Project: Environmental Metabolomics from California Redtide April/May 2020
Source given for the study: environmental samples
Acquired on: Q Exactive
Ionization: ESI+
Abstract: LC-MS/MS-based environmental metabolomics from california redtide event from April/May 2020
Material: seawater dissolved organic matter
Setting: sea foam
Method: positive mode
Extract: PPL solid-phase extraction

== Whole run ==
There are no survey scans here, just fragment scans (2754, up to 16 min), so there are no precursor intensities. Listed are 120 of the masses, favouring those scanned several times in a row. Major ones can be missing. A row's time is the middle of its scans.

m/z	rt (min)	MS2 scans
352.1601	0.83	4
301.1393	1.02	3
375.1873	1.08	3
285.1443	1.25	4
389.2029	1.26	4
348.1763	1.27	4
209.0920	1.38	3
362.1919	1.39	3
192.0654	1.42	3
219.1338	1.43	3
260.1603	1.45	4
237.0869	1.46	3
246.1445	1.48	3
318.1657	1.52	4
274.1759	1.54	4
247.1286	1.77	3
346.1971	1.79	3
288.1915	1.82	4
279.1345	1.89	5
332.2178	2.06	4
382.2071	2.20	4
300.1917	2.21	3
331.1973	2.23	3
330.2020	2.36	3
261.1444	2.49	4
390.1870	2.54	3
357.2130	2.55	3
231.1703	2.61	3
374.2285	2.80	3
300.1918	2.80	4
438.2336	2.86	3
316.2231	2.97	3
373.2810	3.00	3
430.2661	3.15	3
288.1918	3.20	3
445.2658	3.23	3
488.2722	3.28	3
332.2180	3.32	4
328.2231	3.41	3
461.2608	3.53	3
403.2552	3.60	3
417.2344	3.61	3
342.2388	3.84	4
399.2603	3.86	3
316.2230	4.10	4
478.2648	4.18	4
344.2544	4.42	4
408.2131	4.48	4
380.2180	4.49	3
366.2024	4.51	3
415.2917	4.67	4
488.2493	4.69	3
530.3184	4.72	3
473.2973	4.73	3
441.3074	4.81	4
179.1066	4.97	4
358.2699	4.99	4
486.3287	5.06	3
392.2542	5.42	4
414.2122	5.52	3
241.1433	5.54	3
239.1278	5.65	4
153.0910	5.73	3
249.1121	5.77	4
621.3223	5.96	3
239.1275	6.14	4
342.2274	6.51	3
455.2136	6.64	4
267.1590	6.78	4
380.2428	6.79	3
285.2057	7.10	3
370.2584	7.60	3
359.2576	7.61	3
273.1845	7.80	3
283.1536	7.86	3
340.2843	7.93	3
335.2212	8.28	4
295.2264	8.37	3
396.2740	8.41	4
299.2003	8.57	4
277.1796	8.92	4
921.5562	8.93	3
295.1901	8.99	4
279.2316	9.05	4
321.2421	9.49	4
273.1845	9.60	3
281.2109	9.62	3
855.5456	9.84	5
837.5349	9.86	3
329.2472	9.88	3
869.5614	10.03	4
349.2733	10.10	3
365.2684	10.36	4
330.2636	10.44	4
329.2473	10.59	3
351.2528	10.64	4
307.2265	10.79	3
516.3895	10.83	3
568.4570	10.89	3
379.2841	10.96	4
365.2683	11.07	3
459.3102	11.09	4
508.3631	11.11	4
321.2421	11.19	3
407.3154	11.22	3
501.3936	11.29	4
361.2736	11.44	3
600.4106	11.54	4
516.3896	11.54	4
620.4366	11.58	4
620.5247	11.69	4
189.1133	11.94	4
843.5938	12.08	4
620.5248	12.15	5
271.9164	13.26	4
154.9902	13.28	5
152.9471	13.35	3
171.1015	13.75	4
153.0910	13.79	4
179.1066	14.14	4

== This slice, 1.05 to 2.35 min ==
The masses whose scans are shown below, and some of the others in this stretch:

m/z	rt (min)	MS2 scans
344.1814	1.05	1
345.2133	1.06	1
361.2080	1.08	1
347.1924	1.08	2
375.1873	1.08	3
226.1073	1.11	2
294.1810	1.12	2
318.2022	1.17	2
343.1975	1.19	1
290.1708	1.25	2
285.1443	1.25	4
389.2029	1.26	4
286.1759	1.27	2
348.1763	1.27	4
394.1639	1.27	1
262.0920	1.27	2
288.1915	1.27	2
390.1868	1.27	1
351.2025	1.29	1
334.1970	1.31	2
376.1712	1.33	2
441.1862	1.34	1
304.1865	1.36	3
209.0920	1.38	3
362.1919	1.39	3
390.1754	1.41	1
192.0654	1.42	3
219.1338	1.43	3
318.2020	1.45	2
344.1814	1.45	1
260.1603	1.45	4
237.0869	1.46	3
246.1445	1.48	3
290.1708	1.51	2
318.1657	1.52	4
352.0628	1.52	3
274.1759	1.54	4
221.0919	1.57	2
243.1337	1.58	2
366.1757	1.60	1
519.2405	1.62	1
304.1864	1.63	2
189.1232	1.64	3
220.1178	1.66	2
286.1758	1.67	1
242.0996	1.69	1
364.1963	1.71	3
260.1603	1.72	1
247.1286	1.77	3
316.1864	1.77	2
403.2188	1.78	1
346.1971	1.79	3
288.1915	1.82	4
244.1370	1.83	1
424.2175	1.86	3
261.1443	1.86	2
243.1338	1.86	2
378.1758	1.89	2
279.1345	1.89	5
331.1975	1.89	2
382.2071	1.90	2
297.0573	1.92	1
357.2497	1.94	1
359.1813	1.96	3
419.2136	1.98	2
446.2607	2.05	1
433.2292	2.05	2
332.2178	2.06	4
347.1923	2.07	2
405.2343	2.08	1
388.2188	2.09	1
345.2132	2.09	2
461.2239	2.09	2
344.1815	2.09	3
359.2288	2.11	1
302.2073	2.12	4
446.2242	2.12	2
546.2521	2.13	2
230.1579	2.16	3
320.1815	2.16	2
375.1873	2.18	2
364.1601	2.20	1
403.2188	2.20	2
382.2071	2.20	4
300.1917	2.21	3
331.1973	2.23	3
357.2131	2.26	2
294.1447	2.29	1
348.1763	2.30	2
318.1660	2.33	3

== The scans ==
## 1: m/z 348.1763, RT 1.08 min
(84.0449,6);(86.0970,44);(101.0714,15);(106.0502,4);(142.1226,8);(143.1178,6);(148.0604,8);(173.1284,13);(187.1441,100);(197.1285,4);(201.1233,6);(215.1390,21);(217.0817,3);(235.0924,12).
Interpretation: [M+H]+ of C14H25N3O7; a weak lead is Ile-Thr-Asp, CCC(C)C(N)C(=O)NC(C(=O)NC(CC(=O)O)C(=O)O)C(C)O or something close to it.
Peak formulas, by exact mass:
  m/z 84.0449 C4H6NO+
  m/z 86.0970 C5H12N+
  m/z 101.0714 C4H9N2O+
  m/z 106.0502 C3H8NO3+
  m/z 142.1226 C8H16NO+
  m/z 143.1178 C7H15N2O+
  m/z 148.0604 C5H10NO4+
  m/z 173.1284 C8H17N2O2+ (loss of C6H9NO5)
  m/z 187.1441 C9H19N2O2+ (loss of C5H7NO5)
  m/z 197.1285 C10H17N2O2+ (loss of C4H9NO5)
  m/z 201.1233 C9H17N2O3+ (loss of C5H9NO4)
  m/z 215.1390 C10H19N2O3+ (loss of C4H7NO4)
  m/z 235.0924 C8H15N2O6+ (loss of C6H11NO)

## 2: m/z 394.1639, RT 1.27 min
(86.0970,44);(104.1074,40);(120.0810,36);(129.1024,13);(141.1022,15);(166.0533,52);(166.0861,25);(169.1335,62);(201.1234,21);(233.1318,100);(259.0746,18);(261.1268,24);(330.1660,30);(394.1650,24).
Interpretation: Likely formula C15H27N3O7S ([M+H]+, ion C15H28N3O7S+).
Peak formulas, by exact mass:
  m/z 86.0970 C5H12N+
  m/z 104.1074 C5H14NO+
  m/z 120.0810 C8H10N+
  m/z 129.1024 C6H13N2O+
  m/z 141.1022 C7H13N2O+
  m/z 166.0533 C5H12NO3S+
  m/z 166.0861 C9H12NO2+
  m/z 169.1335 C9H17N2O+
  m/z 201.1234 C9H17N2O3+ (loss of C6H11NO4S)
  m/z 233.1318 C10H21N2O2S+ (loss of C5H7NO5)
  m/z 259.0746 C10H15N2O4S+ (loss of C5H13NO3)
  m/z 261.1268 C11H21N2O3S+ (loss of C4H7NO4)
  m/z 330.1660 C14H24N3O6+ (loss of CH4OS)
  m/z 394.1650 precursor

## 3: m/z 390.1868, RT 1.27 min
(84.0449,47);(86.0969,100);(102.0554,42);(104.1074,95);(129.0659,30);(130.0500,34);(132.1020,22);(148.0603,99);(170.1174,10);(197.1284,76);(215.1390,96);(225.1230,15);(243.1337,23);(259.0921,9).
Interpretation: [M+H]+ of C16H27N3O8; a weak lead is Glu-Leu-Glu, CC(C)CC(NC(=O)C(N)CCC(=O)O)C(=O)NC(CCC(=O)O)C(=O)O or something close to it.
Peak formulas, by exact mass:
  m/z 84.0449 C4H6NO+
  m/z 86.0969 C5H12N+
  m/z 102.0554 C4H8NO2+
  m/z 104.1074 C5H14NO+
  m/z 129.0659 C5H9N2O2+
  m/z 130.0500 C5H8NO3+
  m/z 132.1020 C6H14NO2+
  m/z 148.0603 C5H10NO4+
  m/z 170.1174 C9H16NO2+
  m/z 197.1284 C10H17N2O2+ (loss of C6H11NO6)
  m/z 215.1390 C10H19N2O3+ (loss of C6H9NO5)
  m/z 225.1230 C11H17N2O3+ (loss of C5H11NO5)
  m/z 243.1337 C11H19N2O4+ (loss of C5H9NO4)
  m/z 259.0921 C10H15N2O6+ (loss of C6H13NO2)

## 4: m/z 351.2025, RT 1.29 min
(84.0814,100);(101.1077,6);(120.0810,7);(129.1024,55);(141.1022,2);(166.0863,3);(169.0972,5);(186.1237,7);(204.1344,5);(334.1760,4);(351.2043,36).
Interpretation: Likely Lys-Gly-Phe, NCCCCC(N)C(=O)NCC(=O)NC(Cc1ccccc1)C(=O)O or a close isomer (C17H26N4O4, [M+H]+).
Peak formulas, by exact mass:
  m/z 84.0814 C5H10N+
  m/z 101.1077 C5H13N2+
  m/z 120.0810 C8H10N+
  m/z 129.1024 C6H13N2O+
  m/z 169.0972 C8H13N2O2+ (loss of C9H14N2O2)
  m/z 186.1237 C8H16N3O2+ (loss of C9H11NO2)
  m/z 204.1344 C8H18N3O3+ (loss of C9H9NO)
  m/z 351.2043 precursor

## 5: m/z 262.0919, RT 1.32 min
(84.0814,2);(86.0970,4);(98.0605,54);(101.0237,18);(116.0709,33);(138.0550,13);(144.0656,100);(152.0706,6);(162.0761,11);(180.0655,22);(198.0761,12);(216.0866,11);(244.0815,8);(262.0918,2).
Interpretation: [M+H]+ of C10H15NO7, probably 2-(3-carboxypropanoylamino)hexanedioic acid, O=C(O)CCCC(NC(=O)CCC(=O)O)C(=O)O.
Possible structures for C10H15NO7 [M+H]+ (probability):
  2-(3-carboxypropanoylamino)hexanedioic acid, O=C(O)CCCC(NC(=O)CCC(=O)O)C(=O)O 0.74
  something else 0.26
Peak formulas, by exact mass:
  m/z 86.0970 C5H12N+ (loss of C5H4O7)
  m/z 98.0605 C5H8NO+ (loss of C5H8O6)
  m/z 101.0237 C4H5O3+ (*C(=O)CCC(=O)O)
  m/z 116.0709 C5H10NO2+ (loss of C5H6O5)
  m/z 138.0550 C7H8NO2+ (loss of C3H8O5)
  m/z 144.0656 C6H10NO3+ (loss of C4H6O4)
  m/z 152.0706 C8H10NO2+ (loss of C2H6O5)
  m/z 162.0761 C6H12NO4+ (*NC(CCCC(=O)O)C(=O)O)
  m/z 180.0655 C9H10NO3+
  m/z 198.0761 C9H12NO4+ (loss of CH2O2 + H2O)
  m/z 216.0866 C9H14NO5+ (loss of CH2O2)
  m/z 244.0815 C10H14NO6+ (loss of H2O)
  m/z 262.0918 precursor

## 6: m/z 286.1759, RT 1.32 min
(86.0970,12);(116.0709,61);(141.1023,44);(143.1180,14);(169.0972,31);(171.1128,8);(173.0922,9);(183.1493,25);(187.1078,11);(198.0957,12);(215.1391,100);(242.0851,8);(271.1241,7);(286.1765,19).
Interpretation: Likely formula C13H23N3O4 ([M+H]+, ion C13H24N3O4+).
Peak formulas, by exact mass:
  m/z 86.0970 C5H12N+
  m/z 116.0709 C5H10NO2+ (loss of C8H14N2O2)
  m/z 141.1023 C7H13N2O+ (loss of C6H11NO3)
  m/z 143.1180 C7H15N2O+ (loss of C6H9NO3)
  m/z 169.0972 C8H13N2O2+ (loss of C5H11NO2)
  m/z 171.1128 C8H15N2O2+ (loss of C5H9NO2)
  m/z 173.0922 C7H13N2O3+ (loss of C6H11NO)
  m/z 183.1493 C10H19N2O+ (loss of C3H5NO3)
  m/z 187.1078 C8H15N2O3+ (loss of C5H9NO)
  m/z 215.1391 C10H19N2O3+ (loss of C3H5NO)
  m/z 286.1765 precursor

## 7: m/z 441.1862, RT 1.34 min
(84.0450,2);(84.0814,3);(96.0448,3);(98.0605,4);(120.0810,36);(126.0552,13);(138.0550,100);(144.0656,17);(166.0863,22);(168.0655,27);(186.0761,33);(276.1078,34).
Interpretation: Likely formula C20H28N2O9 ([M+H]+, ion C20H29N2O9+).
Peak formulas, by exact mass:
  m/z 98.0605 C5H8NO+
  m/z 120.0810 C8H10N+
  m/z 126.0552 C6H8NO2+
  m/z 138.0550 C7H8NO2+
  m/z 144.0656 C6H10NO3+
  m/z 166.0863 C9H12NO2+
  m/z 168.0655 C8H10NO3+
  m/z 186.0761 C8H12NO4+
  m/z 276.1078 C11H18NO7+ (loss of C9H11NO2)

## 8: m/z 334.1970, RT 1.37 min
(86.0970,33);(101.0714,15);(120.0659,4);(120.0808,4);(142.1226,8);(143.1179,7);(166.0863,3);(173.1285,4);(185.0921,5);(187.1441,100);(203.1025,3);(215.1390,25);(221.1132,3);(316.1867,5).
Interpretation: Likely formula C14H27N3O6 ([M+H]+, ion C14H28N3O6+).
Possible structures for C14H27N3O6 [M+H]+ (probability):
  Thr-Leu-Thr, CC(C)CC(NC(=O)C(N)C(C)O)C(=O)NC(C(=O)O)C(C)O 0.19
  Thr-Ile-Thr, CCC(C)C(NC(=O)C(N)C(C)O)C(=O)NC(C(=O)O)C(C)O 0.11
  something else 0.70
Peak formulas, by exact mass:
  m/z 86.0970 C5H12N+
  m/z 101.0714 C4H9N2O+
  m/z 120.0659 C4H10NO3+
  m/z 120.0808 C8H10N+
  m/z 142.1226 C8H16NO+ (loss of C6H12N2O5)
  m/z 143.1179 C7H15N2O+ (loss of C7H13NO5)
  m/z 173.1285 C8H17N2O2+ (loss of C6H11NO4)
  m/z 185.0921 C8H13N2O3+ (loss of C6H15NO3)
  m/z 187.1441 C9H19N2O2+ (loss of C5H9NO4)
  m/z 215.1390 C10H19N2O3+ (loss of C4H9NO3)
  m/z 316.1867 C14H26N3O5+ (loss of H2O)

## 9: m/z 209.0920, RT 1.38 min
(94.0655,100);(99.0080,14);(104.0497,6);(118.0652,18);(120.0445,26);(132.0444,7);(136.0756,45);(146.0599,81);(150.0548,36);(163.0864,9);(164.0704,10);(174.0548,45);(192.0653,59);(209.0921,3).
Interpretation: Kynurenine, C10H12N2O3, [M+H]+, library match (level 2). SMILES Nc1ccccc1C(=O)CC(N)C(=O)O.
Peak formulas, by exact mass:
  m/z 94.0655 C6H8N+ (*c1ccccc1N)
  m/z 99.0080 C4H3O3+ (loss of C6H10N2)
  m/z 104.0497 C7H6N+ (loss of C3H7NO3)
  m/z 118.0652 C8H8N+ (loss of C2H5NO3)
  m/z 120.0445 C7H6NO+ (*C(=O)c1ccccc1N)
  m/z 132.0444 C8H6NO+ (loss of C2H7NO2)
  m/z 136.0756 C8H10NO+ (*CC(=O)c1ccccc1N)
  m/z 146.0599 C9H8NO+ (loss of CH5NO2)
  m/z 150.0548 C8H8NO2+ (loss of C2H5NO)
  m/z 163.0864 C9H11N2O+ (loss of CH2O2)
  m/z 164.0704 C9H10NO2+ (loss of CH3NO)
  m/z 174.0548 C10H8NO2+ (loss of H2O + NH3)
  m/z 192.0653 C10H10NO3+ (loss of NH3)
  m/z 209.0921 precursor

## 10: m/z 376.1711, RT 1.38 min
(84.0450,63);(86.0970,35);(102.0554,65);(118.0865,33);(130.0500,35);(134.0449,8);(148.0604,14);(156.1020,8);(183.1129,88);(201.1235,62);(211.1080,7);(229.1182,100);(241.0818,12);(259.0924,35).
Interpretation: Likely formula C15H25N3O8 ([M+H]+, ion C15H26N3O8+).
Peak formulas, by exact mass:
  m/z 84.0450 C4H6NO+
  m/z 86.0970 C5H12N+
  m/z 102.0554 C4H8NO2+
  m/z 118.0865 C5H12NO2+
  m/z 130.0500 C5H8NO3+
  m/z 134.0449 C4H8NO4+
  m/z 148.0604 C5H10NO4+
  m/z 156.1020 C8H14NO2+
  m/z 183.1129 C9H15N2O2+ (loss of C6H11NO6)
  m/z 201.1235 C9H17N2O3+ (loss of C6H9NO5)
  m/z 211.1080 C10H15N2O3+ (loss of C5H11NO5)
  m/z 229.1182 C10H17N2O4+ (loss of C5H9NO4)
  m/z 241.0818 C10H13N2O5+ (loss of C5H13NO3)
  m/z 259.0924 C10H15N2O6+ (loss of C5H11NO2)

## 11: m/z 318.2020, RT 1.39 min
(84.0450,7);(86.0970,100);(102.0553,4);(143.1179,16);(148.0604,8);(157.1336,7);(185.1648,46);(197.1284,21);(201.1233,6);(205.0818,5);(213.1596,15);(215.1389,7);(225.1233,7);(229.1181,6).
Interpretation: [M+H]+ of C14H27N3O5; a weak lead is Ile-Ser-Val, CCC(C)C(N)C(=O)NC(CO)C(=O)NC(C(=O)O)C(C)C or something close to it.
Peak formulas, by exact mass:
  m/z 84.0450 C4H6NO+
  m/z 86.0970 C5H12N+
  m/z 102.0553 C4H8NO2+
  m/z 143.1179 C7H15N2O+ (loss of C7H13NO4)
  m/z 148.0604 C5H10NO4+ (loss of C9H18N2O)
  m/z 157.1336 C8H17N2O+ (loss of C6H11NO4)
  m/z 185.1648 C10H21N2O+ (loss of C4H7NO4)
  m/z 197.1284 C10H17N2O2+ (loss of C4H11NO3)
  m/z 201.1233 C9H17N2O3+ (loss of C5H11NO2)
  m/z 205.0818 C7H13N2O5+ (loss of C7H15N)
  m/z 213.1596 C11H21N2O2+ (loss of C3H7NO3)
  m/z 215.1389 C10H19N2O3+ (loss of C4H9NO2)
  m/z 225.1233 C11H17N2O3+
  m/z 229.1181 C10H17N2O4+ (loss of C4H11NO)

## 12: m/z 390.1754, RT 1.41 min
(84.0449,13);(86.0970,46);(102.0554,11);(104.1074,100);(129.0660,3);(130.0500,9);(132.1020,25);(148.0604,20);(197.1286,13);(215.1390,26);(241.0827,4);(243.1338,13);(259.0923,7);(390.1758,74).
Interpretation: Best ion formula, uncertain: C17H28NO9+.
Peak formulas, by exact mass:
  m/z 84.0449 C4H6NO+
  m/z 86.0970 C5H12N+
  m/z 102.0554 C4H8NO2+
  m/z 104.1074 C5H14NO+
  m/z 130.0500 C5H8NO3+
  m/z 132.1020 C6H14NO2+
  m/z 148.0604 C5H10NO4+
  m/z 390.1758 precursor

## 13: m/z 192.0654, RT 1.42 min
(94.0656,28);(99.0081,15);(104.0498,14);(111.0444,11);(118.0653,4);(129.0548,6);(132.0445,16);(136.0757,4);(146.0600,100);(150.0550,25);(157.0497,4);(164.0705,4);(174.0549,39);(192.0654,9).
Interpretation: Elutes with scan 9, and together they fit one molecule, C10H12N2O3, as [M+H]+ there and [M+H-NH3]+ here. The ion is then C10H10NO3+.
Peak formulas, by exact mass:
  m/z 94.0656 C6H8N+ (loss of C4H2O3)
  m/z 99.0081 C4H3O3+ (loss of C6H7N)
  m/z 104.0498 C7H6N+ (loss of C3H4O3)
  m/z 111.0444 C6H7O2+ (loss of C4H3NO)
  m/z 132.0445 C8H6NO+ (loss of C2H4O2)
  m/z 136.0757 C8H10NO+ (loss of C2O2)
  m/z 146.0600 C9H8NO+ (loss of CH2O2)
  m/z 150.0550 C8H8NO2+ (loss of C2H2O)
  m/z 164.0705 C9H10NO2+ (loss of CO)
  m/z 174.0549 C10H8NO2+ (loss of H2O)
  m/z 192.0654 precursor

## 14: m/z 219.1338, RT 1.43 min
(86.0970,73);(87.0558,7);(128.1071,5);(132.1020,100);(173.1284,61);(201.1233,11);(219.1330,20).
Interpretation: [M+H]+ of Serylleucine (C9H18N2O4); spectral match. CC(C)CC(NC(=O)C(N)CO)C(=O)O Isomers are not excluded.
Peak formulas, by exact mass:
  m/z 86.0970 C5H12N+ (loss of C4H7NO4)
  m/z 87.0558 C3H7N2O+ (loss of C6H12O3)
  m/z 132.1020 C6H14NO2+ (loss of C3H5NO2)
  m/z 173.1284 C8H17N2O2+ (loss of CH2O2)
  m/z 201.1233 C9H17N2O3+ (loss of H2O)
  m/z 219.1330 precursor

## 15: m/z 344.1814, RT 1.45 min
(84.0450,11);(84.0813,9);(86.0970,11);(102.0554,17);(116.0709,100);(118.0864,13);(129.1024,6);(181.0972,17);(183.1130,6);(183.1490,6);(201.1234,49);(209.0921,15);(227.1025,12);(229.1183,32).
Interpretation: [M+H]+ of C15H25N3O6; a weak lead is Val-Glu-Pro, CC(C)C(N)C(=O)NC(CCC(=O)O)C(=O)N1CCCC1C(=O)O or something close to it. Class: Carboxylic acids and derivatives.
Peak formulas, by exact mass:
  m/z 84.0450 C4H6NO+
  m/z 84.0813 C5H10N+
  m/z 86.0970 C5H12N+
  m/z 102.0554 C4H8NO2+
  m/z 116.0709 C5H10NO2+
  m/z 118.0864 C5H12NO2+
  m/z 129.1024 C6H13N2O+
  m/z 181.0972 C9H13N2O2+ (loss of C6H13NO4)
  m/z 183.1130 C9H15N2O2+ (loss of C6H11NO4)
  m/z 183.1490 C10H19N2O+ (loss of C5H7NO5)
  m/z 201.1234 C9H17N2O3+ (loss of C6H9NO3)
  m/z 209.0921 C10H13N2O3+ (loss of C5H13NO3)
  m/z 227.1025 C10H15N2O4+ (loss of C5H11NO2)
  m/z 229.1183 C10H17N2O4+ (loss of C5H9NO2)

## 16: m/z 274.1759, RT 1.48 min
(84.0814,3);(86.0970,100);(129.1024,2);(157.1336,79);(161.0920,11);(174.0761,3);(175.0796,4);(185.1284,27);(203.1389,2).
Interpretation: Likely formula C12H23N3O4 ([M+H]+, ion C12H24N3O4+).
Possible structures for C12H23N3O4 [M+H]+ (probability):
  Ile-Ala-Ala, CCC(C)C(N)C(=O)NC(C)C(=O)NC(C)C(=O)O 0.13
  Leu-Ala-Ala, CC(C)CC(N)C(=O)NC(C)C(=O)NC(C)C(=O)O 0.07
  Ala-Ile-Ala, CCC(C)C(NC(=O)C(C)N)C(=O)NC(C)C(=O)O 0.05
  Ala-Leu-Ala, CC(C)CC(NC(=O)C(C)N)C(=O)NC(C)C(=O)O 0.03
  something else 0.72
Peak formulas, by exact mass:
  m/z 86.0970 C5H12N+ (loss of C7H12N2O4)
  m/z 157.1336 C8H17N2O+ (loss of C4H7NO3)
  m/z 161.0920 C6H13N2O3+ (loss of C6H11NO)
  m/z 185.1284 C9H17N2O2+ (loss of C3H7NO2)

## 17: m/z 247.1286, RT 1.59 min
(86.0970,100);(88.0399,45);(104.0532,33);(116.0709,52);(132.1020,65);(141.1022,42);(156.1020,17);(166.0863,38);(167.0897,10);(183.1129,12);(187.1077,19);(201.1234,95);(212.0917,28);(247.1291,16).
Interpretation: Likely formula C10H18N2O5 ([M+H]+, ion C10H19N2O5+). Class: Carboxylic acids and derivatives.
Possible structures for C10H18N2O5 [M+H]+ (probability):
  Asp-Ile, CCC(C)C(NC(=O)C(N)CC(=O)O)C(=O)O 0.09
  aspartylleucine, CC(C)CC(NC(=O)C(N)CC(=O)O)C(=O)O 0.06
  something else 0.85
Peak formulas, by exact mass:
  m/z 86.0970 C5H12N+ (loss of C5H7NO5)
  m/z 88.0399 C3H6NO2+ (loss of C7H13NO3)
  m/z 116.0709 C5H10NO2+ (loss of C5H9NO3)
  m/z 132.1020 C6H14NO2+ (loss of C4H5NO3)
  m/z 141.1022 C7H13N2O+ (loss of C3H6O4)
  m/z 156.1020 C8H14NO2+ (loss of C2H5NO3)
  m/z 166.0863 C9H12NO2+
  m/z 183.1129 C9H15N2O2+ (loss of CH2O2 + H2O)
  m/z 187.1077 C8H15N2O3+ (loss of C2H4O2)
  m/z 201.1234 C9H17N2O3+ (loss of CH2O2)
  m/z 212.0917 C10H14NO4+ (loss of H2O + NH3)
  m/z 247.1291 precursor

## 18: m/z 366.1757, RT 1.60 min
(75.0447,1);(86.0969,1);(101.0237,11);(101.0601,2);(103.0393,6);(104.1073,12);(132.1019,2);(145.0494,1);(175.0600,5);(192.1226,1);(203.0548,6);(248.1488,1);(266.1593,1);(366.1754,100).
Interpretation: Best ion formula, uncertain: C15H28NO9+.
Peak formulas, by exact mass:
  m/z 75.0447 C3H7O2+
  m/z 86.0969 C5H12N+
  m/z 101.0237 C4H5O3+
  m/z 101.0601 C5H9O2+
  m/z 103.0393 C4H7O3+
  m/z 104.1073 C5H14NO+
  m/z 132.1019 C6H14NO2+
  m/z 145.0494 C6H9O4+
  m/z 175.0600 C7H11O5+ (loss of C8H17NO4)
  m/z 192.1226 C8H18NO4+ (loss of C7H10O5)
  m/z 203.0548 C8H11O6+ (loss of C7H17NO3)
  m/z 248.1488 C11H22NO5+ (loss of C4H6O4)
  m/z 266.1593 C11H24NO6+ (loss of C4H4O3)
  m/z 366.1754 precursor

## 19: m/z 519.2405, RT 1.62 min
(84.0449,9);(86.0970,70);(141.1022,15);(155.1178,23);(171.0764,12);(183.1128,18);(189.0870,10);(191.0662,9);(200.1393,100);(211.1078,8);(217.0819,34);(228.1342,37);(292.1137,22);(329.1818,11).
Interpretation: Formula candidates: C20H35N6O10+ 0.16. Low-mass fragments fit 171.0764 C7H11N2O3+, 155.1178 C8H15N2O+, 141.1022 C7H13N2O+, 86.0970 C5H12N+, 84.0449 C4H6NO+.

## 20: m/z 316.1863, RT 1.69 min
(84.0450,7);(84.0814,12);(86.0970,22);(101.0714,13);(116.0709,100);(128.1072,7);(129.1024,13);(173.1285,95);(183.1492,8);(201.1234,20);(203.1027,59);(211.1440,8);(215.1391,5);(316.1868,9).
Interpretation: Likely formula C14H25N3O5 ([M+H]+, ion C14H26N3O5+). This scan alone may not settle the call.
Peak formulas, by exact mass:
  m/z 84.0450 C4H6NO+
  m/z 84.0814 C5H10N+
  m/z 86.0970 C5H12N+
  m/z 101.0714 C4H9N2O+
  m/z 116.0709 C5H10NO2+
  m/z 128.1072 C7H14NO+ (loss of C7H12N2O4)
  m/z 129.1024 C6H13N2O+ (loss of C8H13NO4)
  m/z 173.1285 C8H17N2O2+ (loss of C6H9NO3)
  m/z 183.1492 C10H19N2O+ (loss of C4H7NO4)
  m/z 201.1234 C9H17N2O3+ (loss of C5H9NO2)
  m/z 203.1027 C8H15N2O4+ (loss of C6H11NO)
  m/z 211.1440 C11H19N2O2+ (loss of C3H7NO3)
  m/z 215.1391 C10H19N2O3+ (loss of C4H7NO2)
  m/z 316.1868 precursor

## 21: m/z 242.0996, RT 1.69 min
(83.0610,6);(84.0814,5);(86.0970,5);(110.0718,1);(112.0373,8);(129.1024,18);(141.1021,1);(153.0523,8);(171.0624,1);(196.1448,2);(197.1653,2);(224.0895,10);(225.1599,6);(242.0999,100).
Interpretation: The ion is C9H17NNaO5+.
Peak formulas, by exact mass:
  m/z 84.0814 C5H10N+ (loss of C4H7NaO5)
  m/z 86.0970 C5H12N+ (loss of C4H5NaO5)
  m/z 112.0373 C3H7NNaO2+ (loss of C6H10O3)
  m/z 153.0523 C6H10NaO3+ (loss of C3H7NO2)
  m/z 171.0624 C6H12NaO4+ (loss of C3H5NO)
  m/z 224.0895 C9H15NNaO4+ (loss of H2O)
  m/z 242.0999 precursor

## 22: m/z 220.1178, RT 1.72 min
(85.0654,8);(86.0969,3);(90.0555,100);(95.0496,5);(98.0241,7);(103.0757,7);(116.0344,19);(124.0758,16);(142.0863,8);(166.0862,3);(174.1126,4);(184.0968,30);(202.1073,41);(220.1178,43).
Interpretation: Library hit: pantothenic acid; C9H17NO5; [M+H]+; CC(C)(CO)C(O)C(=O)NCCC(=O)O. Isomers are not excluded.
Peak formulas, by exact mass:
  m/z 85.0654 C5H9O+ (loss of C4H9NO4)
  m/z 86.0969 C5H12N+ (loss of C4H6O5)
  m/z 90.0555 C3H8NO2+ (loss of C6H10O3)
  m/z 95.0496 C6H7O+
  m/z 98.0241 C4H4NO2+
  m/z 103.0757 C5H11O2+ (*C(O)C(C)(C)CO)
  m/z 116.0344 C4H6NO3+ (*C(=O)NCCC(=O)O)
  m/z 124.0758 C7H10NO+
  m/z 142.0863 C7H12NO2+ (loss of C2H6O3)
  m/z 166.0862 C9H12NO2+ (loss of 3 H2O)
  m/z 174.1126 C8H16NO3+ (loss of CH2O2)
  m/z 184.0968 C9H14NO3+ (loss of 2 H2O)
  m/z 202.1073 C9H16NO4+ (loss of H2O)
  m/z 220.1178 precursor

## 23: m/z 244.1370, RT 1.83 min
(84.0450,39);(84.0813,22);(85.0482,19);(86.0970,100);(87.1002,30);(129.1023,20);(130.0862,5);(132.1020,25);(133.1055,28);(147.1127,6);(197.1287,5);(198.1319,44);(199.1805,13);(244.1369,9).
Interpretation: Likely formula C11H18N2O4 ([M+H]+, ion C11H19N2O4+). What was isolated is the M+1 isotope of that ion.

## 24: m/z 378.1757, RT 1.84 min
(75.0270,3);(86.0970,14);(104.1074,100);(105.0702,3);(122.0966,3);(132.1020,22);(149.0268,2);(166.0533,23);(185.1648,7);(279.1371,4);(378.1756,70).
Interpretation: Low-mass fragments fit 132.1020 C6H14NO2+, 104.1074 C5H14NO+, 86.0970 C5H12N+.

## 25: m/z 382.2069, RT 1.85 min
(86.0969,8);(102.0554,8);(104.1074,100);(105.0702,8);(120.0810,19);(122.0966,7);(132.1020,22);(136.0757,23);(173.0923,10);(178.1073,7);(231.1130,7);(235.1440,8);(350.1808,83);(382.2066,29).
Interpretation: Formula candidates: C16H32NO9+ 0.74. Assuming C16H32NO9+: fragment formulas: 350.1808 C15H28NO8+, 178.1073 C7H16NO4+, 105.0702 C8H9+. Precursor loses CH4O to 350.1808.

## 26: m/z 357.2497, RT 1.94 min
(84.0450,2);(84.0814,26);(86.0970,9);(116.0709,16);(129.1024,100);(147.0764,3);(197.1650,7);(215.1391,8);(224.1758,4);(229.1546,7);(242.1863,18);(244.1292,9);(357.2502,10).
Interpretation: [M+H]+ of C17H32N4O4; a weak lead is Lys-Leu-Pro, CC(C)CC(NC(=O)C(N)CCCCN)C(=O)N1CCCC1C(=O)O or something close to it.
Possible structures for C17H32N4O4 [M+H]+ (probability):
  Lys-Leu-Pro, CC(C)CC(NC(=O)C(N)CCCCN)C(=O)N1CCCC1C(=O)O 0.22
  Lys-Ile-Pro, CCC(C)C(NC(=O)C(N)CCCCN)C(=O)N1CCCC1C(=O)O 0.15
  something else 0.63
Peak formulas, by exact mass:
  m/z 84.0814 C5H10N+
  m/z 86.0970 C5H12N+
  m/z 116.0709 C5H10NO2+
  m/z 129.1024 C6H13N2O+
  m/z 197.1650 C11H21N2O+ (loss of C6H12N2O3)
  m/z 215.1391 C10H19N2O3+ (loss of C7H14N2O)
  m/z 224.1758 C12H22N3O+ (loss of C5H11NO3)
  m/z 229.1546 C11H21N2O3+ (loss of C6H12N2O)
  m/z 242.1863 C12H24N3O2+ (loss of C5H9NO2)
  m/z 244.1292 C10H18N3O4+ (loss of C7H15N)
  m/z 357.2502 precursor

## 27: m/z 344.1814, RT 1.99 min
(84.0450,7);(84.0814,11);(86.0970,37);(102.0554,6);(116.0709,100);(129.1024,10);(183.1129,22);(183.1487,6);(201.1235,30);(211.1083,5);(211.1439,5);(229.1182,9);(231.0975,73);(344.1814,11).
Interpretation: Likely formula C15H25N3O6 ([M+H]+, ion C15H26N3O6+).
Possible structures for C15H25N3O6 [M+H]+ (probability):
  Ile-Asp-Pro, CCC(C)C(N)C(=O)NC(CC(=O)O)C(=O)N1CCCC1C(=O)O 0.18
  Leu-Asp-Pro, CC(C)CC(N)C(=O)NC(CC(=O)O)C(=O)N1CCCC1C(=O)O 0.17
  something else 0.65
Peak formulas, by exact mass:
  m/z 84.0450 C4H6NO+
  m/z 84.0814 C5H10N+
  m/z 86.0970 C5H12N+
  m/z 102.0554 C4H8NO2+
  m/z 116.0709 C5H10NO2+
  m/z 129.1024 C6H13N2O+
  m/z 183.1129 C9H15N2O2+ (loss of C6H11NO4)
  m/z 183.1487 C10H19N2O+ (loss of C5H7NO5)
  m/z 201.1235 C9H17N2O3+ (loss of C6H9NO3)
  m/z 211.1083 C10H15N2O3+ (loss of C5H11NO3)
  m/z 211.1439 C11H19N2O2+ (loss of C4H7NO4)
  m/z 229.1182 C10H17N2O4+ (loss of C5H9NO2)
  m/z 231.0975 C9H15N2O5+ (loss of C6H11NO)
  m/z 344.1814 precursor

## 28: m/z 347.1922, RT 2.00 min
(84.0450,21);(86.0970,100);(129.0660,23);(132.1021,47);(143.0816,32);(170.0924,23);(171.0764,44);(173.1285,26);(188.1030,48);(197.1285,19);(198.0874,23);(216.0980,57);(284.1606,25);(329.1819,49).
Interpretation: Likely formula C14H26N4O6 ([M+H]+, ion C14H27N4O6+).
Possible structures for C14H26N4O6 [M+H]+ (probability):
  Asn-Thr-Leu, CC(C)CC(NC(=O)C(NC(=O)C(N)CC(N)=O)C(C)O)C(=O)O 0.13
  Asn-Thr-Ile, CCC(C)C(NC(=O)C(NC(=O)C(N)CC(N)=O)C(C)O)C(=O)O 0.06
  something else 0.81
Peak formulas, by exact mass:
  m/z 84.0450 C4H6NO+
  m/z 86.0970 C5H12N+
  m/z 129.0660 C5H9N2O2+
  m/z 132.1021 C6H14NO2+
  m/z 143.0816 C6H11N2O2+
  m/z 170.0924 C7H12N3O2+ (loss of C7H15NO4)
  m/z 171.0764 C7H11N2O3+ (loss of C7H16N2O3)
  m/z 173.1285 C8H17N2O2+ (loss of C6H10N2O4)
  m/z 188.1030 C7H14N3O3+ (loss of C7H13NO3)
  m/z 197.1285 C10H17N2O2+ (loss of C4H10N2O4)
  m/z 198.0874 C8H12N3O3+ (loss of C6H15NO3)
  m/z 216.0980 C8H14N3O4+ (loss of C6H13NO2)
  m/z 284.1606 C13H22N3O4+ (loss of CH5NO2)
  m/z 329.1819 C14H25N4O5+ (loss of H2O)

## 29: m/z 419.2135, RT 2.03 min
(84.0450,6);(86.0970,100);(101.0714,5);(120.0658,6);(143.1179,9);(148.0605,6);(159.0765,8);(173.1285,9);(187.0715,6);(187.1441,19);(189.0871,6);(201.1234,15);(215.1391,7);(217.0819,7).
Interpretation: Likely formula C17H30N4O8 ([M+H]+, ion C17H31N4O8+).
Peak formulas, by exact mass:
  m/z 84.0450 C4H6NO+
  m/z 86.0970 C5H12N+
  m/z 101.0714 C4H9N2O+
  m/z 120.0658 C4H10NO3+
  m/z 143.1179 C7H15N2O+
  m/z 148.0605 C5H10NO4+
  m/z 159.0765 C6H11N2O3+
  m/z 173.1285 C8H17N2O2+
  m/z 187.0715 C7H11N2O4+
  m/z 187.1441 C9H19N2O2+
  m/z 189.0871 C7H13N2O4+
  m/z 201.1234 C9H17N2O3+
  m/z 215.1391 C10H19N2O3+
  m/z 217.0819 C8H13N2O5+

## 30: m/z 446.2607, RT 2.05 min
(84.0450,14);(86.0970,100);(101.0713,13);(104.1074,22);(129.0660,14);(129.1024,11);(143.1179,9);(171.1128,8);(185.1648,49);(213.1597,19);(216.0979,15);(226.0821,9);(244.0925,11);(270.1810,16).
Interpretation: Likely formula C19H35N5O7 ([M+H]+, ion C19H36N5O7+).
Peak formulas, by exact mass:
  m/z 84.0450 C4H6NO+
  m/z 86.0970 C5H12N+
  m/z 101.0713 C4H9N2O+
  m/z 104.1074 C5H14NO+
  m/z 129.0660 C5H9N2O2+
  m/z 129.1024 C6H13N2O+
  m/z 143.1179 C7H15N2O+
  m/z 171.1128 C8H15N2O2+
  m/z 185.1648 C10H21N2O+
  m/z 213.1597 C11H21N2O2+
  m/z 216.0979 C8H14N3O4+
  m/z 226.0821 C9H12N3O4+
  m/z 244.0925 C9H14N3O5+
  m/z 270.1810 C13H24N3O3+ (loss of C6H12N2O4)

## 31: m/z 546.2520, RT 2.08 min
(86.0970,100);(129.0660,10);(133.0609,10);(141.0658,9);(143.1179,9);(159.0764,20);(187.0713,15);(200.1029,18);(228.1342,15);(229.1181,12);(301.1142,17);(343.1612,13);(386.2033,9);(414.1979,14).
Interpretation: Low-mass fragments fit 159.0764 C6H11N2O3+, 143.1179 C7H15N2O+, 141.0658 C6H9N2O2+, 129.0660 C5H9N2O2+, 86.0970 C5H12N+.

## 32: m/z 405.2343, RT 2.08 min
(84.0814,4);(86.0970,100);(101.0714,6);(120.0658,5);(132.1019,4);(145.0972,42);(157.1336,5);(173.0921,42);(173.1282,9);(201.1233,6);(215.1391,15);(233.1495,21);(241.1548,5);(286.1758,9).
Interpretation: Likely formula C17H32N4O7 ([M+H]+, ion C17H33N4O7+).
Peak formulas, by exact mass:
  m/z 84.0814 C5H10N+
  m/z 86.0970 C5H12N+
  m/z 101.0714 C4H9N2O+
  m/z 120.0658 C4H10NO3+
  m/z 157.1336 C8H17N2O+
  m/z 173.0921 C7H13N2O3+
  m/z 173.1282 C8H17N2O2+
  m/z 201.1233 C9H17N2O3+
  m/z 215.1391 C10H19N2O3+ (loss of C7H14N2O4)
  m/z 233.1495 C10H21N2O4+ (loss of C7H12N2O3)
  m/z 241.1548 C12H21N2O3+ (loss of C5H12N2O4)
  m/z 286.1758 C13H24N3O4+ (loss of C4H9NO3)

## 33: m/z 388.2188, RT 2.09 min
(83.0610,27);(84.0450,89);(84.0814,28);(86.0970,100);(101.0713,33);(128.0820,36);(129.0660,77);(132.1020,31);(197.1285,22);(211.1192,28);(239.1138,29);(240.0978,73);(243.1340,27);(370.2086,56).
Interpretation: Likely formula C16H29N5O6 ([M+H]+, ion C16H30N5O6+).
Peak formulas, by exact mass:
  m/z 83.0610 C4H7N2+
  m/z 84.0450 C4H6NO+
  m/z 84.0814 C5H10N+
  m/z 86.0970 C5H12N+
  m/z 101.0713 C4H9N2O+
  m/z 128.0820 C5H10N3O+
  m/z 129.0660 C5H9N2O2+
  m/z 132.1020 C6H14NO2+
  m/z 197.1285 C10H17N2O2+ (loss of C6H13N3O4)
  m/z 211.1192 C9H15N4O2+ (loss of C7H15NO4)
  m/z 239.1138 C10H15N4O3+ (loss of C6H15NO3)
  m/z 240.0978 C10H14N3O4+ (loss of C6H16N2O2)
  m/z 243.1340 C11H19N2O4+ (loss of C5H11N3O2)
  m/z 370.2086 C16H28N5O5+ (loss of H2O)

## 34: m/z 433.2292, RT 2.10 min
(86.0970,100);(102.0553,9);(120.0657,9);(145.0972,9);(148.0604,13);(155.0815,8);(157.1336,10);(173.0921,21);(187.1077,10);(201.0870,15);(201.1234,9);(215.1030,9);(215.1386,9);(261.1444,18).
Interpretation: Likely formula C18H32N4O8 ([M+H]+, ion C18H33N4O8+).
Peak formulas, by exact mass:
  m/z 86.0970 C5H12N+
  m/z 102.0553 C4H8NO2+
  m/z 120.0657 C4H10NO3+
  m/z 148.0604 C5H10NO4+
  m/z 155.0815 C7H11N2O2+
  m/z 157.1336 C8H17N2O+
  m/z 173.0921 C7H13N2O3+
  m/z 187.1077 C8H15N2O3+
  m/z 201.0870 C8H13N2O4+
  m/z 201.1234 C9H17N2O3+
  m/z 215.1030 C9H15N2O4+
  m/z 215.1386 C10H19N2O3+
  m/z 261.1444 C11H21N2O5+ (loss of C7H12N2O3)

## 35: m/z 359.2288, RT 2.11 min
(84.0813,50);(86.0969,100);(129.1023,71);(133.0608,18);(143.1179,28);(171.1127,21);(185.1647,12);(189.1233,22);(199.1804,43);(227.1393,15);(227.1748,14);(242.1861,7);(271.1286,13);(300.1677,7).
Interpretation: Likely formula C16H30N4O5 ([M+H]+, ion C16H31N4O5+).
Peak formulas, by exact mass:
  m/z 84.0813 C5H10N+
  m/z 86.0969 C5H12N+
  m/z 129.1023 C6H13N2O+
  m/z 133.0608 C4H9N2O3+
  m/z 143.1179 C7H15N2O+
  m/z 171.1127 C8H15N2O2+ (loss of C8H16N2O3)
  m/z 185.1647 C10H21N2O+ (loss of C6H10N2O4)
  m/z 189.1233 C8H17N2O3+ (loss of C8H14N2O2)
  m/z 199.1804 C11H23N2O+ (loss of C5H8N2O4)
  m/z 227.1393 C11H19N2O3+ (loss of C5H12N2O2)
  m/z 227.1748 C12H23N2O2+ (loss of C4H8N2O3)
  m/z 242.1861 C12H24N3O2+ (loss of C4H7NO3)
  m/z 271.1286 C12H19N2O5+ (loss of C4H12N2)

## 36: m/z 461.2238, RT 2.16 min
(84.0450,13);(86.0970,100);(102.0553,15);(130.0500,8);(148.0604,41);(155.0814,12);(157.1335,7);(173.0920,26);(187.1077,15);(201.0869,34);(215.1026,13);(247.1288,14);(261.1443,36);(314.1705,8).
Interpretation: Likely formula C19H32N4O9 ([M+H]+, ion C19H33N4O9+). Class: Polypeptides.
Peak formulas, by exact mass:
  m/z 84.0450 C4H6NO+
  m/z 86.0970 C5H12N+
  m/z 102.0553 C4H8NO2+
  m/z 130.0500 C5H8NO3+
  m/z 148.0604 C5H10NO4+
  m/z 155.0814 C7H11N2O2+
  m/z 157.1335 C8H17N2O+
  m/z 173.0920 C7H13N2O3+
  m/z 187.1077 C8H15N2O3+
  m/z 201.0869 C8H13N2O4+
  m/z 215.1026 C9H15N2O4+
  m/z 247.1288 C10H19N2O5+
  m/z 261.1443 C11H21N2O5+

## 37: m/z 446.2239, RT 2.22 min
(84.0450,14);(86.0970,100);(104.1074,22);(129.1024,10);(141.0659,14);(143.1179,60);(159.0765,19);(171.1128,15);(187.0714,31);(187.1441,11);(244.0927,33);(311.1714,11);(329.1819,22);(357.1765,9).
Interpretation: Likely formula C18H31N5O8 ([M+H]+, ion C18H32N5O8+).
Peak formulas, by exact mass:
  m/z 84.0450 C4H6NO+
  m/z 86.0970 C5H12N+
  m/z 104.1074 C5H14NO+
  m/z 129.1024 C6H13N2O+
  m/z 141.0659 C6H9N2O2+
  m/z 143.1179 C7H15N2O+
  m/z 159.0765 C6H11N2O3+
  m/z 171.1128 C8H15N2O2+
  m/z 187.0714 C7H11N2O4+
  m/z 187.1441 C9H19N2O2+
  m/z 244.0927 C9H14N3O5+
  m/z 329.1819 C14H25N4O5+ (loss of C4H7NO3)
  m/z 357.1765 C15H25N4O6+ (loss of C3H7NO2)

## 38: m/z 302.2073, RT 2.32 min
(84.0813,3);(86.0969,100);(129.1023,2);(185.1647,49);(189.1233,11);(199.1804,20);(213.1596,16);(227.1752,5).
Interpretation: Likely formula C14H27N3O4 ([M+H]+, ion C14H28N3O4+).
Peak formulas, by exact mass:
  m/z 86.0969 C5H12N+
  m/z 185.1647 C10H21N2O+ (loss of C4H7NO3)
  m/z 189.1233 C8H17N2O3+ (loss of C6H11NO)
  m/z 199.1804 C11H23N2O+ (loss of C3H5NO3)
  m/z 213.1596 C11H21N2O2+ (loss of C3H7NO2)
  m/z 227.1752 C12H23N2O2+ (loss of C2H5NO2)

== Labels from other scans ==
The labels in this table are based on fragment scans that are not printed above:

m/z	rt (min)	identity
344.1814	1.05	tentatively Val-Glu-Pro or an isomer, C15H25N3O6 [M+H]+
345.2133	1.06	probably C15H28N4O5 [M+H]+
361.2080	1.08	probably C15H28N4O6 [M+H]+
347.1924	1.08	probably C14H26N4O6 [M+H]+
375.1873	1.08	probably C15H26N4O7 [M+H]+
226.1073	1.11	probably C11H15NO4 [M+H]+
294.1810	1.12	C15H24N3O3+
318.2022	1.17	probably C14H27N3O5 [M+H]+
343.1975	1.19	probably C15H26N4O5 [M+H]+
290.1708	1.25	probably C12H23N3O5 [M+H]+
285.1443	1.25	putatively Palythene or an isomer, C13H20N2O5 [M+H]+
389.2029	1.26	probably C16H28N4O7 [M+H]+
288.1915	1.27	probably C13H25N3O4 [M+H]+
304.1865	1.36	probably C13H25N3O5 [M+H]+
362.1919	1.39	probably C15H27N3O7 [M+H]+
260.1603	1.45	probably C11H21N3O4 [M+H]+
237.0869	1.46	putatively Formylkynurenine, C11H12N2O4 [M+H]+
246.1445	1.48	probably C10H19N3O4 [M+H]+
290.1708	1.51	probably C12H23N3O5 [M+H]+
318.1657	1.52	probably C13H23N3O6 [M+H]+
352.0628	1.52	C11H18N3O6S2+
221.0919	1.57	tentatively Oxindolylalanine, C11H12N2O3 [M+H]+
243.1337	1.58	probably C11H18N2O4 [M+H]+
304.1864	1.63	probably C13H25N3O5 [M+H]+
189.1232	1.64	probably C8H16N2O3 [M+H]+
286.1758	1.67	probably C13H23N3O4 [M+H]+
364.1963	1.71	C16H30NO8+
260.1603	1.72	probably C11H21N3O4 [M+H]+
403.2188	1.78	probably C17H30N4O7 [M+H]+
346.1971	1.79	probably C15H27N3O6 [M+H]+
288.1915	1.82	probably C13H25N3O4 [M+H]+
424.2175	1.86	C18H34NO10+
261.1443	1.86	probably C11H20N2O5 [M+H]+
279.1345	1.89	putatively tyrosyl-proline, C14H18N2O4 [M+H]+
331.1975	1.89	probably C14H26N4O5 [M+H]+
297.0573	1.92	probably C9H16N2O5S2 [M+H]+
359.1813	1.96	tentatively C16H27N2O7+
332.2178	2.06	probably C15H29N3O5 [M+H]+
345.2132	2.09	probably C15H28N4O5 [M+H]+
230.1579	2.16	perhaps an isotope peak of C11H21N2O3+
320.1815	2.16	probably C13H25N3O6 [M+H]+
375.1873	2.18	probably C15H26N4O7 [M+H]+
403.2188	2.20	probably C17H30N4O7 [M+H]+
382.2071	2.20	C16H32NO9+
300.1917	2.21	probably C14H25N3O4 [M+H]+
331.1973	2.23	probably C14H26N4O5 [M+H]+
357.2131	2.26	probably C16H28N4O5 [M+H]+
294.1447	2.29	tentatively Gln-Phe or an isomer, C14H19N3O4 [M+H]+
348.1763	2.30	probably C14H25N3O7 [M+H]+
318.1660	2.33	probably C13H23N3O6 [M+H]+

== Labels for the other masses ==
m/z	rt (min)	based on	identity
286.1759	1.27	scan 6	probably C13H23N3O4 [M+H]+
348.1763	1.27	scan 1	tentatively Ile-Thr-Asp or an isomer, C14H25N3O7 [M+H]+
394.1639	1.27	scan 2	probably C15H27N3O7S [M+H]+
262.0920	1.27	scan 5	likely 2-(3-carboxypropanoylamino)hexanedioic acid, C10H15NO7 [M+H]+
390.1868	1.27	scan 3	tentatively Glu-Leu-Glu or an isomer, C16H27N3O8 [M+H]+
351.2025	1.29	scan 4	likely Lys-Gly-Phe or an isomer, C17H26N4O4 [M+H]+
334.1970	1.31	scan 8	probably C14H27N3O6 [M+H]+
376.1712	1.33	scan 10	probably C15H25N3O8 [M+H]+
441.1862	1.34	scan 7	probably C20H28N2O9 [M+H]+
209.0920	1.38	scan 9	putatively Kynurenine, C10H12N2O3 [M+H]+
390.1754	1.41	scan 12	tentatively C17H28NO9+
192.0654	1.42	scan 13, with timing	probably [M+H-NH3]+ of the molecule that gives 209.0920 (putatively Kynurenine)
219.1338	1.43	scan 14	putatively Serylleucine or an isomer, C9H18N2O4 [M+H]+
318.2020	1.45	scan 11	tentatively Ile-Ser-Val or an isomer, C14H27N3O5 [M+H]+
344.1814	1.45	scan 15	tentatively Val-Glu-Pro or an isomer, C15H25N3O6 [M+H]+
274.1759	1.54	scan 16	probably C12H23N3O4 [M+H]+
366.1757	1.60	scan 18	tentatively C15H28NO9+
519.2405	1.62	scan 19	no label
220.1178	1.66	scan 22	putatively pantothenic acid, C9H17NO5 [M+H]+
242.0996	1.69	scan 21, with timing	probably [M+Na]+ of the molecule that gives 220.1178 (putatively pantothenic acid)
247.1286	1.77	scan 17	probably C10H18N2O5 [M+H]+
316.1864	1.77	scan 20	probably C14H25N3O5 [M+H]+
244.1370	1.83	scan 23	perhaps an isotope peak of C11H19N2O4+
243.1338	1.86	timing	probably [M+H-H2O]+ of the molecule that gives 261.1443 (C11H20N2O5)
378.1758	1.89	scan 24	no label
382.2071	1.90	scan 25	no label
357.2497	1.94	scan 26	tentatively Lys-Leu-Pro or an isomer, C17H32N4O4 [M+H]+
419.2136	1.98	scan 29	probably C17H30N4O8 [M+H]+
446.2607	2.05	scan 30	probably C19H35N5O7 [M+H]+
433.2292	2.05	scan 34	probably C18H32N4O8 [M+H]+
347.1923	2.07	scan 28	probably C14H26N4O6 [M+H]+
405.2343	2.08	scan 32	probably C17H32N4O7 [M+H]+
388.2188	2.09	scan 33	probably C16H29N5O6 [M+H]+
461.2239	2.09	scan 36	probably C19H32N4O9 [M+H]+
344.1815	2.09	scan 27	probably C15H25N3O6 [M+H]+
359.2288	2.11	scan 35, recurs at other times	probably C16H30N4O5 [M+H]+ (perhaps background, or a peak's tail)
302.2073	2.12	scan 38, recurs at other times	probably C14H27N3O4 [M+H]+ (perhaps background, or a peak's tail)
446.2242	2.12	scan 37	probably C18H31N5O8 [M+H]+
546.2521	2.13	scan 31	no label
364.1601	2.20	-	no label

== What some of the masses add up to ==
- At 1.38 min, 2 masses probably come from one molecule, putatively Kynurenine (C10H12N2O3): 209.0920 [M+H]+ and 192.0654 [M+H-NH3]+.
- At 1.66 min, 2 masses probably come from one molecule, putatively pantothenic acid (C9H17NO5): 220.1178 [M+H]+ and 242.0996 [M+Na]+.
- At 1.86 min, 2 masses probably come from one molecule, C11H20N2O5: 261.1443 [M+H]+ and 243.1338 [M+H-H2O]+.